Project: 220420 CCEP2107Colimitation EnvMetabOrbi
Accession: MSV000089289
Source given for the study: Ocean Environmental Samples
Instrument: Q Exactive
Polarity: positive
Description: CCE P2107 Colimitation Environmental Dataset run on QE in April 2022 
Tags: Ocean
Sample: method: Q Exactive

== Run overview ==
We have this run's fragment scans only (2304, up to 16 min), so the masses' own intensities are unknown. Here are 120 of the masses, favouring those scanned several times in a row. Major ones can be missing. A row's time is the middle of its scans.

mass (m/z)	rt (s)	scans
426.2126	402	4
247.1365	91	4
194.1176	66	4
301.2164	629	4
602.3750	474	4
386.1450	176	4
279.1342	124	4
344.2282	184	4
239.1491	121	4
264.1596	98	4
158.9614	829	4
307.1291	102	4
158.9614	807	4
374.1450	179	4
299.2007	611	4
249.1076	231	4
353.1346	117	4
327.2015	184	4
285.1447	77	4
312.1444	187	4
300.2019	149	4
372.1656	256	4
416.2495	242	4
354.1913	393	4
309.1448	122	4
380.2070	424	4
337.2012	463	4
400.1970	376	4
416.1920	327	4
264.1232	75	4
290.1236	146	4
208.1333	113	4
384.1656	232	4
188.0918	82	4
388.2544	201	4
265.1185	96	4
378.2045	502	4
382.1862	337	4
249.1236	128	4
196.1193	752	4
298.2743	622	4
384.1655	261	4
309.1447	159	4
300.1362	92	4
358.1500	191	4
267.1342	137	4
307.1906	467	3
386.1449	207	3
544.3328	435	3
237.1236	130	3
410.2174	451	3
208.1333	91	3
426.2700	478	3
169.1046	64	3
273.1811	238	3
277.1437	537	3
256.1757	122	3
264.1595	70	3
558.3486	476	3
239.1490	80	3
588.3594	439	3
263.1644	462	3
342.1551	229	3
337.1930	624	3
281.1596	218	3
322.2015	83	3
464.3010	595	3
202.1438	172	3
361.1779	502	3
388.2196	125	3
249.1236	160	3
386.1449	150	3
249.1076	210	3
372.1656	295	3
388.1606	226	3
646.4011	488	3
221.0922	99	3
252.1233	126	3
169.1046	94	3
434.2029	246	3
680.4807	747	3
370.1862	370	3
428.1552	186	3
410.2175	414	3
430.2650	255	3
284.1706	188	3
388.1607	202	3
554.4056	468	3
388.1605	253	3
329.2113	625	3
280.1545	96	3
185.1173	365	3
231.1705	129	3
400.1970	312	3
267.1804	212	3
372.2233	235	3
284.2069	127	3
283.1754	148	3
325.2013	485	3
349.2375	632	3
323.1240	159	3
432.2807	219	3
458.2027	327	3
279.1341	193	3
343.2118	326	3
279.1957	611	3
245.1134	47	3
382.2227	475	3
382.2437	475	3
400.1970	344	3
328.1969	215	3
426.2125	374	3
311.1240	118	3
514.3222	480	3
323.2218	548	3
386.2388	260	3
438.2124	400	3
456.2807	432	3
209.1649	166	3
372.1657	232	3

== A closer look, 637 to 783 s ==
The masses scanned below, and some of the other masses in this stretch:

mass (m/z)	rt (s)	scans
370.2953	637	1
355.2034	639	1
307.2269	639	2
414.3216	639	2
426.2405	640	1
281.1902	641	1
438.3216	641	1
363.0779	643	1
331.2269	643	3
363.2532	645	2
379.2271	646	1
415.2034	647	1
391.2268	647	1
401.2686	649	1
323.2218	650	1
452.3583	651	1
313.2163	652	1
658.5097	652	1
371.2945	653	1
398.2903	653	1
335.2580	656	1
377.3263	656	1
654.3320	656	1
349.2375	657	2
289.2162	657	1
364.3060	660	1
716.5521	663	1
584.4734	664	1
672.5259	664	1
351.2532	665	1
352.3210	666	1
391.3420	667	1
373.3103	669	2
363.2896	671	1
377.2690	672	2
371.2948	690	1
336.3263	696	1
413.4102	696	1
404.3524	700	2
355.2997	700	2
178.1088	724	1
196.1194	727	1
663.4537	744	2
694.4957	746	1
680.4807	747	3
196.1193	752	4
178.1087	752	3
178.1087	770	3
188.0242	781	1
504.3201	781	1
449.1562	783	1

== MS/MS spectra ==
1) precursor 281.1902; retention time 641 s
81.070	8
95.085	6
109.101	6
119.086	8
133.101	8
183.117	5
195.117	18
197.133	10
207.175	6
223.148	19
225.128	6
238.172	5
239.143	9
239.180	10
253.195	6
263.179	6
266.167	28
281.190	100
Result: Ion formula C20H25O+; adduct and structure open. (p = 1.00).
Fragment ions:
- 81.070 = C6H9+
- 95.085 = C7H11+ (C13H14O lost)
- 109.101 = C8H13+ (C12H12O lost)
- 119.086 = C9H11+ (C11H14O lost)
- 133.101 = C10H13+ (C10H12O lost)
- 183.117 = C14H15+ (C6H10O lost)
- 195.117 = C15H15+ (C5H10O lost)
- 197.133 = C15H17+ (C5H8O lost)
- 223.148 = C17H19+ (C3H6O lost)
- 225.128 = C16H17O+ (C4H8 lost)
- 238.172 = C18H22+•
- 239.143 = C17H19O+ (C3H6 lost)
- 239.180 = C18H23+ (C2H2O lost)
- 253.195 = C19H25+ (CO lost)
- 263.179 = C20H23+ (H2O lost)
- 266.167 = C19H22O+•
- 281.190 = precursor

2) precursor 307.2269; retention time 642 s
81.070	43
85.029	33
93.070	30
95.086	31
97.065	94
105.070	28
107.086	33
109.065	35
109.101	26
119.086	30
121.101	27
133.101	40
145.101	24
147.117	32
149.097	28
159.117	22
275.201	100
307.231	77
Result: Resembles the [M+H]+ spectrum of 8-[3-oxo-2-[(E)-pent-2-enyl]cyclopenten-1-yl]octanoic acid (CCC=CCC1=C(CCCCCCCC(=O)O)CCC1=O, m/z 293.2111); the precursor differs by +CH2. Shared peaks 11, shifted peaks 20. Ion C19H31O3+, neutral C19H30O3. The formula is firmer than the structure.
Fragment ions:
- 81.070 = C6H9+
- 93.070 = C7H9+
- 95.086 = C7H11+
- 97.065 = C6H9O+
- 105.070 = C8H9+
- 107.086 = C8H11+
- 109.065 = C7H9O+ (C12H22O2 lost)
- 109.101 = C8H13+ (C11H18O3 lost)
- 119.086 = C9H11+ (C10H20O3 lost)
- 121.101 = C9H13+ (C10H18O3 lost)
- 133.101 = C10H13+ (C9H18O3 lost)
- 145.101 = C11H13+ (C8H18O3 lost)
- 147.117 = C11H15+ (C8H16O3 lost)
- 149.097 = C10H13O+ (C9H18O2 lost)
- 159.117 = C12H15+ (C7H16O3 lost)
- 275.201 = C18H27O2+ (CH4O lost)

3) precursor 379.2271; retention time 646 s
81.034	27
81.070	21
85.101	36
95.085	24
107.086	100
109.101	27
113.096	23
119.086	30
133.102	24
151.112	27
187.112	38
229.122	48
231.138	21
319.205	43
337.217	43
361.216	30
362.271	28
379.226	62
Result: Best ion formula, uncertain: C25H31O3+. (p = 0.85).
Fragment ions:
- 81.034 = C5H5O+
- 81.070 = C6H9+
- 85.101 = C6H13+
- 95.085 = C7H11+
- 107.086 = C8H11+
- 109.101 = C8H13+
- 113.096 = C7H13O+
- 119.086 = C9H11+
- 133.102 = C10H13+
- 151.112 = C10H15O+
- 187.112 = C13H15O+ (C12H16O2 lost)
- 229.122 = C15H17O2+ (C10H14O lost)
- 231.138 = C15H19O2+ (C10H12O lost)
- 319.205 = C23H27O+ (C2H4O2 lost)
- 337.217 = C23H29O2+ (C2H2O lost)
- 361.216 = C25H29O2+ (H2O lost)
- 379.226 = precursor

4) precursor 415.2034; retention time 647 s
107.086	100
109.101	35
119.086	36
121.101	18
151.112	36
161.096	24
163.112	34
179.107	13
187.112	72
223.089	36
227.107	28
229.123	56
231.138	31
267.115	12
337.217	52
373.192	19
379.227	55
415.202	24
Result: Mass differences fit HCl to 379.227, C2H2O to 373.192. Small ions: 163.112 C11H15O+, 151.112 C10H15O+, 121.101 C9H13+, 119.086 C9H11+, 109.101 C8H13+, 107.086 C8H11+. Ranked ion formulas (unconfirmed): C24H32O4P+, score 0.49; C25H32ClO3+, score 0.14.

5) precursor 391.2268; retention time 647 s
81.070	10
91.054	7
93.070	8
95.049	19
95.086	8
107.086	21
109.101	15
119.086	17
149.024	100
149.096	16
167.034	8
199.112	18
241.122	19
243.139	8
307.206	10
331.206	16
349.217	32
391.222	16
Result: Best ion formula, uncertain: C26H31O3+. (p = 0.84).
Fragment ions:
- 81.070 = C6H9+
- 91.054 = C7H7+
- 93.070 = C7H9+
- 95.049 = C6H7O+
- 95.086 = C7H11+
- 107.086 = C8H11+
- 109.101 = C8H13+
- 119.086 = C9H11+
- 149.024 = C8H5O3+
- 149.096 = C10H13O+
- 199.112 = C14H15O+ (C12H16O2 lost)
- 241.122 = C16H17O2+ (C10H14O lost)
- 243.139 = C16H19O2+ (C10H12O lost)
- 307.206 = C22H27O+ (C4H4O2 lost)
- 331.206 = C24H27O+ (C2H4O2 lost)
- 349.217 = C24H29O2+ (C2H2O lost)

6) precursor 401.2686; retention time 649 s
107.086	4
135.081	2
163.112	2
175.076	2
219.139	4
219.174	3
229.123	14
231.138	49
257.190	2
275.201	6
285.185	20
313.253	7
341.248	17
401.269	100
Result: Ion formula C25H37O4+; adduct and structure open. (p = 1.00).
Fragment ions:
- 107.086 = C8H11+
- 135.081 = C9H11O+
- 163.112 = C11H15O+
- 175.076 = C11H11O2+
- 219.139 = C14H19O2+ (C11H18O2 lost)
- 219.174 = C15H23O+ (C10H14O3 lost)
- 229.123 = C15H17O2+ (C10H20O2 lost)
- 231.138 = C15H19O2+ (C10H18O2 lost)
- 257.190 = C18H25O+ (C7H12O3 lost)
- 275.201 = C18H27O2+ (C7H10O2 lost)
- 285.185 = C19H25O2+ (C6H12O2 lost)
- 313.253 = C22H33O+ (C3H4O3 lost)
- 341.248 = C23H33O2+ (C2H4O2 lost)
- 401.269 = precursor

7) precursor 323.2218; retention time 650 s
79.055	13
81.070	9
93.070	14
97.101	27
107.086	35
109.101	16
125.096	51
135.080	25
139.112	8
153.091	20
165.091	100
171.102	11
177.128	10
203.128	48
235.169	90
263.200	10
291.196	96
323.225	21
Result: Ion C19H31O4+, likely [M+H]+ of C19H30O4; structure open. (p = 0.88).
Fragment ions:
- 79.055 = C6H7+
- 81.070 = C6H9+
- 93.070 = C7H9+
- 97.101 = C7H13+
- 107.086 = C8H11+
- 109.101 = C8H13+
- 125.096 = C8H13O+ (C11H18O3 lost)
- 135.080 = C9H11O+ (C10H20O3 lost)
- 139.112 = C9H15O+ (C10H16O3 lost)
- 153.091 = C9H13O2+ (C10H18O2 lost)
- 165.091 = C10H13O2+ (C9H18O2 lost)
- 171.102 = C9H15O3+ (C10H16O lost)
- 177.128 = C12H17O+ (C7H14O3 lost)
- 203.128 = C10H19O4+ (C9H12 lost)
- 235.169 = C15H23O2+ (C4H8O2 lost)
- 263.200 = C17H27O2+ (C2H4O2 lost)
- 291.196 = C18H27O3+ (CH4O lost)
- 323.225 = precursor

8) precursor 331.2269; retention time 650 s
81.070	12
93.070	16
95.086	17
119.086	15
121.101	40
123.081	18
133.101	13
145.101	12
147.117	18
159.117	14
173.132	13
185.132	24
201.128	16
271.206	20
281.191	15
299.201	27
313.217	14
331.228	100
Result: Ion formula C21H31O3+; adduct and structure open. (p = 1.00).
Fragment ions:
- 81.070 = C6H9+
- 93.070 = C7H9+
- 95.086 = C7H11+
- 119.086 = C9H11+
- 121.101 = C9H13+
- 123.081 = C8H11O+
- 133.101 = C10H13+ (C11H18O3 lost)
- 145.101 = C11H13+ (C10H18O3 lost)
- 147.117 = C11H15+ (C10H16O3 lost)
- 159.117 = C12H15+ (C9H16O3 lost)
- 173.132 = C13H17+ (C8H14O3 lost)
- 185.132 = C14H17+ (C7H14O3 lost)
- 201.128 = C14H17O+ (C7H14O2 lost)
- 271.206 = C19H27O+ (C2H4O2 lost)
- 281.191 = C20H25O+
- 299.201 = C20H27O2+ (CH4O lost)
- 313.217 = C21H29O2+ (H2O lost)
- 331.228 = precursor

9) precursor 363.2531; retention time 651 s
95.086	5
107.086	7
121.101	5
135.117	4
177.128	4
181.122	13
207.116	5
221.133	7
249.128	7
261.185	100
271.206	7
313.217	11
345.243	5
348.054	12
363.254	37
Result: Ion formula C22H35O4+; adduct and structure open. (p = 1.00).
Fragment ions:
- 95.086 = C7H11+
- 107.086 = C8H11+
- 121.101 = C9H13+
- 135.117 = C10H15+
- 177.128 = C12H17O+ (C10H18O3 lost)
- 181.122 = C11H17O2+ (C11H18O2 lost)
- 261.185 = C17H25O2+ (C5H10O2 lost)
- 271.206 = C19H27O+ (C3H8O3 lost)
- 313.217 = C21H29O2+
- 345.243 = C22H33O3+ (H2O lost)
- 363.254 = precursor

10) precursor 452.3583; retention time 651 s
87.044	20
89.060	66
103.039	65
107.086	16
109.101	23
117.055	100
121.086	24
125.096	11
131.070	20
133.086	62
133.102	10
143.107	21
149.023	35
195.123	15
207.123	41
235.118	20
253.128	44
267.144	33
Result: Ion C23H50NO7+, likely [M+NH4]+ of C23H46O7; structure open. (p = 0.91). Class: Carboxylic acids and derivatives.
Fragment ions:
- 87.044 = C4H7O2+
- 89.060 = C4H9O2+
- 103.039 = C4H7O3+
- 107.086 = C8H11+
- 109.101 = C8H13+
- 117.055 = C5H9O3+
- 121.086 = C5H13O3+
- 125.096 = C8H13O+
- 131.070 = C6H11O3+
- 133.086 = C6H13O3+
- 133.102 = C10H13+
- 143.107 = C8H15O2+
- 195.123 = C8H19O5+
- 207.123 = C9H19O5+
- 235.118 = C10H19O6+
- 253.128 = C10H21O7+ (C13H29N lost)
- 267.144 = C11H23O7+ (C12H27N lost)

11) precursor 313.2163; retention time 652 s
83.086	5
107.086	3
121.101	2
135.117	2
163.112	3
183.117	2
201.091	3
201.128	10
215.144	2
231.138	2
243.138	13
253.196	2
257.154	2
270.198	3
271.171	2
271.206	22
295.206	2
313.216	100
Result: Ion formula C21H29O2+; adduct and structure open. (p = 1.00).
Fragment ions:
- 83.086 = C6H11+
- 107.086 = C8H11+
- 121.101 = C9H13+ (C12H16O2 lost)
- 135.117 = C10H15+ (C11H14O2 lost)
- 163.112 = C11H15O+ (C10H14O lost)
- 183.117 = C14H15+ (C7H14O2 lost)
- 201.091 = C13H13O2+ (C8H16 lost)
- 201.128 = C14H17O+ (C7H12O lost)
- 215.144 = C15H19O+ (C6H10O lost)
- 231.138 = C15H19O2+ (C6H10 lost)
- 243.138 = C16H19O2+ (C5H10 lost)
- 253.196 = C19H25+ (C2H4O2 lost)
- 257.154 = C17H21O2+ (C4H8 lost)
- 270.198 = C19H26O+•
- 271.206 = C19H27O+ (C2H2O lost)
- 295.206 = C21H27O+ (H2O lost)
- 313.216 = precursor

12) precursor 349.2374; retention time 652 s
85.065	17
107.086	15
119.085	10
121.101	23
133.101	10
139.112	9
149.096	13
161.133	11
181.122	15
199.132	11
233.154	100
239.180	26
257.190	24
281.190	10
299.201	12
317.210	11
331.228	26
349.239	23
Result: Ion formula C21H33O4+; adduct and structure open. (p = 1.00).
Fragment ions:
- 85.065 = C5H9O+
- 107.086 = C8H11+
- 119.085 = C9H11+
- 121.101 = C9H13+
- 133.101 = C10H13+
- 139.112 = C9H15O+
- 149.096 = C10H13O+
- 161.133 = C12H17+ (C9H16O4 lost)
- 181.122 = C11H17O2+ (C10H16O2 lost)
- 233.154 = C15H21O2+ (C6H12O2 lost)
- 239.180 = C18H23+
- 257.190 = C18H25O+ (C3H8O3 lost)
- 281.190 = C20H25O+
- 299.201 = C20H27O2+
- 349.239 = precursor

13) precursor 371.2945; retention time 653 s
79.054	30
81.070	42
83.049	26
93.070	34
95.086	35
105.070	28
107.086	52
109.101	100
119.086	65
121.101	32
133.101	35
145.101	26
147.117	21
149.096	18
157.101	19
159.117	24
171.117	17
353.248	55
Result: Ion formula C25H39O2+; adduct and structure open. (p = 1.00).
Fragment ions:
- 79.054 = C6H7+
- 81.070 = C6H9+
- 83.049 = C5H7O+
- 93.070 = C7H9+
- 95.086 = C7H11+
- 105.070 = C8H9+
- 107.086 = C8H11+
- 109.101 = C8H13+
- 119.086 = C9H11+
- 121.101 = C9H13+
- 133.101 = C10H13+
- 145.101 = C11H13+
- 147.117 = C11H15+
- 149.096 = C10H13O+
- 157.101 = C12H13+
- 159.117 = C12H15+
- 171.117 = C13H15+

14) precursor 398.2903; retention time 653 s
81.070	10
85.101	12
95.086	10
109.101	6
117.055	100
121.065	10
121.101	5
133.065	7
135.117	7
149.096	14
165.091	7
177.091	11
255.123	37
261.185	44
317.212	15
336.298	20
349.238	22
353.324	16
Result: Ion C22H40NO5+, likely [M+NH4]+ of C22H36O5; structure open. (p = 0.92).
Fragment ions:
- 81.070 = C6H9+
- 85.101 = C6H13+
- 95.086 = C7H11+
- 109.101 = C8H13+
- 117.055 = C5H9O3+
- 121.065 = C8H9O+
- 121.101 = C9H13+
- 133.065 = C9H9O+
- 135.117 = C10H15+
- 149.096 = C10H13O+
- 165.091 = C10H13O2+
- 177.091 = C11H13O2+
- 255.123 = C13H19O5+ (C9H21N lost)
- 317.212 = C20H29O3+
- 349.238 = C21H33O4+

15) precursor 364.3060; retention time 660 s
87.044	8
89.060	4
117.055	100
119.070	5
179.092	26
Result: Ion formula C19H42NO5+; adduct and structure open. (p = 1.00).
Fragment ions:
- 87.044 = C4H7O2+
- 117.055 = C5H9O3+
- 119.070 = C5H11O3+
- 179.092 = C7H15O5+ (C12H27N lost)

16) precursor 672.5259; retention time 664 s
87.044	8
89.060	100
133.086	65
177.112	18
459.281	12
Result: Ion C34H74NO11+, likely [M+NH4]+ of C34H70O11; structure open. (p = 0.92). Class: Organooxygen compounds.
Fragment ions:
- 87.044 = C4H7O2+
- 89.060 = C4H9O2+
- 133.086 = C6H13O3+
- 177.112 = C8H17O4+
- 459.281 = C20H43O11+
Chance of each structure for C34H70O11 [M+NH4]+:
- CCCCCCCCCCCCCCOCCOCCOCCOCCOCCOCCOCCOCCOCCOCCO (0.28)
- CCCCCCCCCCCCC(C)OCCOCCOCCOCCOCCOCCOCCOCCOCCOCCO (in silico) (0.05)
- something else (0.67)

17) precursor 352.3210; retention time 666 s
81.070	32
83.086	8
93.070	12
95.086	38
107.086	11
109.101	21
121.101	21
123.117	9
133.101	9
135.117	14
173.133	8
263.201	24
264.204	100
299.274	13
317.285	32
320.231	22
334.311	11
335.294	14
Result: Best ion formula, uncertain: C22H42NO2+. (p = 0.89).
Fragment ions:
- 81.070 = C6H9+
- 83.086 = C6H11+
- 93.070 = C7H9+
- 95.086 = C7H11+
- 107.086 = C8H11+
- 109.101 = C8H13+
- 121.101 = C9H13+
- 123.117 = C9H15+
- 133.101 = C10H13+
- 135.117 = C10H15+
- 173.133 = C13H17+
- 299.274 = C22H35+ (2 H2O + NH3 lost)
- 317.285 = C22H37O+ (H2O + NH3 lost)
- 334.311 = C22H40NO+ (H2O lost)

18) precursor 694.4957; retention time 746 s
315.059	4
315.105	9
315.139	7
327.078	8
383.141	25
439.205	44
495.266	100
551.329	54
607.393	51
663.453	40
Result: Mass differences fit CH5N to 663.453. Ranked ion formulas (unconfirmed): C43H69NO4P+, score 0.18.

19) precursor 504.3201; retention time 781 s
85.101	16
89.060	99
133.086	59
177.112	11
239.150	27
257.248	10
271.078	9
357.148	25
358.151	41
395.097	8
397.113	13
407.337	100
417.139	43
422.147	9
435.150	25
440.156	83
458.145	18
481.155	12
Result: Ion C22H50NO9S+, likely [M+NH4]+ of C22H46O9S; structure open. (p = 0.98). Class: Organic sulfuric acids and derivatives.
Fragment ions:
- 85.101 = C6H13+
- 89.060 = C4H9O2+
- 133.086 = C6H13O3+
- 177.112 = C8H17O4+
- 239.150 = C10H23O6+
- 257.248 = C16H33O2+
- 407.337 = C22H47O6+ (H3NO3S lost)
Chance of each structure for C22H46O9S [M+NH4]+:
- C12-alkyl-5-ethoxy-sulfate, CCCCCCCCCCCCOCCOCCOCCOCCOCCOS(=O)(=O)O (0.27)
- something else (0.73)

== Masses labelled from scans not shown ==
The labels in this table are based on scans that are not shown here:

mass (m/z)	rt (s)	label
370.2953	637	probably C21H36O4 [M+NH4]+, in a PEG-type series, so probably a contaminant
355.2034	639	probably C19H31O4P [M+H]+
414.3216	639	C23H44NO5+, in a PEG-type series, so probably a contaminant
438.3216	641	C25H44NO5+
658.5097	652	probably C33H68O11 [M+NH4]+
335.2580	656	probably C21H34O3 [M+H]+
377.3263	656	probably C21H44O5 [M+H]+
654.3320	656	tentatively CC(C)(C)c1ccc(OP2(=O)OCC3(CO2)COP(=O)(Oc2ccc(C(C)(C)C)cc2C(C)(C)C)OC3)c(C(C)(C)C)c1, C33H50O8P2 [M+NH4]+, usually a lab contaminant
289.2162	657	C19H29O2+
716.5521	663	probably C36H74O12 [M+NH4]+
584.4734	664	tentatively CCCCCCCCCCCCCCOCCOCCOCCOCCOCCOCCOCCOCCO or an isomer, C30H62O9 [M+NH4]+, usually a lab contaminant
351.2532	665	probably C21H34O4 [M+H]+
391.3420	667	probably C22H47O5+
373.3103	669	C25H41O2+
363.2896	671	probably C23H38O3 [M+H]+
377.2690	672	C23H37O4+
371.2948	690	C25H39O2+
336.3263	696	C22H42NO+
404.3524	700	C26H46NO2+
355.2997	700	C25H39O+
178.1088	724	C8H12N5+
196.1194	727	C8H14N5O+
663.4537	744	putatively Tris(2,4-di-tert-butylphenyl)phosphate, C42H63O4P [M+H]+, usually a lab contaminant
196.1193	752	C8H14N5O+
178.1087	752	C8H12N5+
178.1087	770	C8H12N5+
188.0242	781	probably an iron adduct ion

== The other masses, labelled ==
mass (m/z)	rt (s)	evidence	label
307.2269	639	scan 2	probably C19H30O3 [M+H]+
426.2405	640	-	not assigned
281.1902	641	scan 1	C20H25O+
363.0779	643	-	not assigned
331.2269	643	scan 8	C21H31O3+
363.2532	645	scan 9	C22H35O4+
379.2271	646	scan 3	tentatively C25H31O3+
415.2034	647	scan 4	not assigned
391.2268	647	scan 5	tentatively C26H31O3+
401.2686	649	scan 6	C25H37O4+
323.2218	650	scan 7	probably C19H30O4 [M+H]+
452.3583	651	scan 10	probably C23H46O7 [M+NH4]+
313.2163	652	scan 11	C21H29O2+
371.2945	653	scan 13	C25H39O2+
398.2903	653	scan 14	probably C22H36O5 [M+NH4]+
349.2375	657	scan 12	C21H33O4+
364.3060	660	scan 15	C19H42NO5+
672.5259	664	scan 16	probably C34H70O11 [M+NH4]+
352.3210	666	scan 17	tentatively C22H42NO2+
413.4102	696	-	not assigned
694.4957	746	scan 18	not assigned
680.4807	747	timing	probably [M+NH4]+ of the molecule that gives 663.4537 (putatively Tris(2,4-di-tert-butylphenyl)phosphate), usually a lab contaminant
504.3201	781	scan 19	probably C22H46O9S [M+NH4]+
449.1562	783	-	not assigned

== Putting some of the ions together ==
- At 744 s, 2 masses probably come from one molecule, putatively Tris(2,4-di-tert-butylphenyl)phosphate (C42H63O4P), usually a lab contaminant: 663.4537 [M+H]+ and 680.4807 [M+NH4]+.